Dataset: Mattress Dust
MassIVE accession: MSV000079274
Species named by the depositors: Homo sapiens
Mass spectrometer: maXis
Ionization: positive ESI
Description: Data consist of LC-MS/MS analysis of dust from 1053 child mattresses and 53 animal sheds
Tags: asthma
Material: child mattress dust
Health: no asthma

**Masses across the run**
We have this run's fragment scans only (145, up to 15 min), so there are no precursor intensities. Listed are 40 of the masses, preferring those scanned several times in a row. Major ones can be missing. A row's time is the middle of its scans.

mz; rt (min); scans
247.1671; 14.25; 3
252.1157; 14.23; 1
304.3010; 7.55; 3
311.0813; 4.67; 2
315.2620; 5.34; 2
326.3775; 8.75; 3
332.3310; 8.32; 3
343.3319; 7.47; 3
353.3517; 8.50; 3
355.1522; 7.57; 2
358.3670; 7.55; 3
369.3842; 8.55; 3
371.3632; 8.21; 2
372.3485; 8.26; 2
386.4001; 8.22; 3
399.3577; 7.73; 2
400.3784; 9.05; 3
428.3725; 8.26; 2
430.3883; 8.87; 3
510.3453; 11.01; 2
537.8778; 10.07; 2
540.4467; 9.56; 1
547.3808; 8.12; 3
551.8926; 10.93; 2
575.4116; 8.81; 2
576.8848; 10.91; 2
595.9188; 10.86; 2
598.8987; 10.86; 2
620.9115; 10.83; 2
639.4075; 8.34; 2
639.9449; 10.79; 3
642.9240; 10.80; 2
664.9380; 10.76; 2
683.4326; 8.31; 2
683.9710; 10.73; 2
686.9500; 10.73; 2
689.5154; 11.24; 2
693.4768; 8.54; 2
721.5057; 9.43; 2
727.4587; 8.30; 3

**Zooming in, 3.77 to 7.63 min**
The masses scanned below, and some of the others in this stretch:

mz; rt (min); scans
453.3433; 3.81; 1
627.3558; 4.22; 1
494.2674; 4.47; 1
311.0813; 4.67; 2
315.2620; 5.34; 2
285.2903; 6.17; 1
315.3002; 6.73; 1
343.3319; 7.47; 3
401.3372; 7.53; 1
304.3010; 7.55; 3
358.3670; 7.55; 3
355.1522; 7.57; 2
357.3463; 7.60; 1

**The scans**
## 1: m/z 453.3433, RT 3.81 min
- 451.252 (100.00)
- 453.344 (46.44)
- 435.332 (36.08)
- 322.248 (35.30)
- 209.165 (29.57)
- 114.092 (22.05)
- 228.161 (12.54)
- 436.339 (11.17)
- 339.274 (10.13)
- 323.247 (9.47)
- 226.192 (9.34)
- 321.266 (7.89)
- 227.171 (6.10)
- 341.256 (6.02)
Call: Best ion formula, uncertain: C24H45N4O4+.
Annotated peaks: 453.344 C24H45N4O4+ (precursor) | 435.332 C24H43N4O3+ loss of H2O | 339.274 C18H35N4O2+ loss of C6H10O2 | 322.248 C18H32N3O2+ loss of C6H13NO2 | 321.266 C18H33N4O+ loss of C6H12O3 | 226.192 C12H24N3O+ | 209.165 C12H21N2O+ | 114.092 C6H12NO+

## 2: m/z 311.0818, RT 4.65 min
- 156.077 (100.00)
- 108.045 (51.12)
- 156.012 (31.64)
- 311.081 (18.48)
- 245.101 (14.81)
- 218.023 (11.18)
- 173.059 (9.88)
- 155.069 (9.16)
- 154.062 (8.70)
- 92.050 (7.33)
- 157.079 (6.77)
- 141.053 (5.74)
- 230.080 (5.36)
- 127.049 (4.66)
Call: [M+H]+ of C12H14N4O4S, probably Sulfadimethoxine, COc1cc(NS(=O)(=O)c2ccc(N)cc2)nc(OC)n1. Likely class: Benzene and substituted derivatives.
Structure candidates for C12H14N4O4S [M+H]+, most likely first: Sulfadimethoxine, COc1cc(NS(=O)(=O)c2ccc(N)cc2)nc(OC)n1, p=0.78 | sulphamoprine, COc1cc(OC)nc(NS(=O)(=O)c2ccc(N)cc2)n1, p=0.09 | Sulfadoxine, COc1ncnc(NS(=O)(=O)c2ccc(N)cc2)c1OC, p=0.05 | other, p=0.08
Annotated peaks: 311.081 C12H15N4O4S+ (precursor) | 245.101 C12H13N4O2+ loss of H2O2S | 218.023 C6H8N3O4S+ loss of C6H7N | 156.077 C6H10N3O2+ loss of C6H5NO2S | 156.012 C6H6NO2S+ loss of C6H9N3O2 | 155.069 C8H11O3+ loss of C4H4N4OS | 154.062 C6H8N3O2+ loss of C6H7NO2S | 127.049 C5H7N2O2+ loss of C7H8N2O2S | 108.045 C6H6NO+ | 92.050 C6H6N+

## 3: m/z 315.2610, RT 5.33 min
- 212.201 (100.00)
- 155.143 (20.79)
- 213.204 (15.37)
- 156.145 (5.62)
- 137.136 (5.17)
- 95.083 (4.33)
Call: Tentatively 2-[3-(decanoylamino)propyl-dimethylazaniumyl]acetate, CCCCCCCCCC(=O)NCCC[N+](C)(C)CC(=O)[O-] (C17H34N2O3, [M+H]+).
Structure candidates for C17H34N2O3 [M+H]+, most likely first: 2-[3-(decanoylamino)propyl-dimethylazaniumyl]acetate, CCCCCCCCCC(=O)NCCC[N+](C)(C)CC(=O)[O-], p=0.53 | other, p=0.47
Annotated peaks: 212.201 C13H26NO+ loss of C4H9NO2 | 155.143 C10H19O+ loss of C7H16N2O2

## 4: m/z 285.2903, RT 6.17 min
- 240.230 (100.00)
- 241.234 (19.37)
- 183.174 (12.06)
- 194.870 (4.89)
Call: [M+H]+ of C17H36N2O; probably N-[3-(Dimethylamino)propyl]dodecanamide, CCCCCCCCCCCC(=O)NCCCN(C)C or a near isomer. Likely class: Fatty Acyls.
Annotated peaks: 240.230 C15H30NO+ loss of C2H7N | 183.174 C12H23O+ loss of C5H14N2

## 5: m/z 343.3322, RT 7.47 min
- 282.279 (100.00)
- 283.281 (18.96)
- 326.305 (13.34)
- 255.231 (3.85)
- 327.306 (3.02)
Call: Likely formula C20H42N2O2 ([M+H]+, ion C20H43N2O2+).
Annotated peaks: 326.305 C20H40NO2+ loss of NH3 | 282.279 C18H36NO+ loss of C2H7NO

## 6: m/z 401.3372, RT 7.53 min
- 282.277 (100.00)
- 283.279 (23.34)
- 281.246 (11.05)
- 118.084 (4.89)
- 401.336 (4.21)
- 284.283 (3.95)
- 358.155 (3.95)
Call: Tentatively CCCCCCCCCCCCCCCC(=O)NCCN(CCO)CC(=O)O or a related isomer (C22H44N2O4, [M+H]+).
Annotated peaks: 401.336 C22H45N2O4+ (precursor) | 282.277 C18H36NO+ loss of C4H9NO3 | 281.246 C18H33O2+ loss of C4H12N2O2

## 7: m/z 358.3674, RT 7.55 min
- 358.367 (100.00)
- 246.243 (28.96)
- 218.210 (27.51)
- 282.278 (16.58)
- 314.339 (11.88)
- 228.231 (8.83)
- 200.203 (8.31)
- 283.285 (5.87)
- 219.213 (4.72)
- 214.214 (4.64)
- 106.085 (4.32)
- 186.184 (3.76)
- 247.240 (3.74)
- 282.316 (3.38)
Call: Likely formula C22H48NO2 ([M]+, ion C22H48NO2+). Likely class: Organonitrogen compounds.
Annotated peaks: 358.367 C22H48NO2+ (precursor) | 314.339 C20H44NO+ loss of C2H4O | 282.316 C19H40N+ loss of C3H8O2 | 246.243 C14H32NO2+ loss of C8H16 | 228.231 C14H30NO+ loss of C8H18O | 218.210 C12H28NO2+ loss of C10H20 | 200.203 C12H26NO+ loss of C10H22O | 186.184 C11H24NO+ loss of C11H24O | 106.085 C4H12NO2+

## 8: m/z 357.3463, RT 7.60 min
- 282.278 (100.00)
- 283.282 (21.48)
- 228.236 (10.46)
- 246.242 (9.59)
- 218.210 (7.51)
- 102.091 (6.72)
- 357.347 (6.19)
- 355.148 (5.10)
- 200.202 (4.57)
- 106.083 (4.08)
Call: Best ion formula, uncertain: C21H45N2O2+.
Annotated peaks: 357.347 C21H45N2O2+ (precursor) | 282.278 C18H36NO+ loss of C3H9NO | 246.242 C14H32NO2+ loss of C7H13N | 218.210 C12H28NO2+ loss of C9H17N | 200.202 C12H26NO+ loss of C9H19NO | 102.091 C5H12NO+

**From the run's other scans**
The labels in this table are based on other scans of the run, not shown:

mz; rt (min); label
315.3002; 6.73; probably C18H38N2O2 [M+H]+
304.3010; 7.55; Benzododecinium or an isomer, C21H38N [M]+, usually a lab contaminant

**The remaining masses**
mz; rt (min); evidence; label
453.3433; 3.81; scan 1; tentatively C24H45N4O4+
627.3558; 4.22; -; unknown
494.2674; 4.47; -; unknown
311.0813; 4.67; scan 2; likely Sulfadimethoxine, C12H14N4O4S [M+H]+, often an added standard
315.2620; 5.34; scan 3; tentatively 2-[3-(decanoylamino)propyl-dimethylazaniumyl]acetate, C17H34N2O3 [M+H]+, usually a lab contaminant
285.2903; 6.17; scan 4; likely N-[3-(Dimethylamino)propyl]dodecanamide or an isomer, C17H36N2O [M+H]+, usually a lab contaminant
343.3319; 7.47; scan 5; probably C20H42N2O2 [M+H]+
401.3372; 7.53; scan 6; tentatively CCCCCCCCCCCCCCCC(=O)NCCN(CCO)CC(=O)O or an isomer, C22H44N2O4 [M+H]+, usually a lab contaminant
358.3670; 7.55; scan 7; probably C22H48NO2 [M]+
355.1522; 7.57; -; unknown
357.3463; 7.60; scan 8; tentatively C21H45N2O2+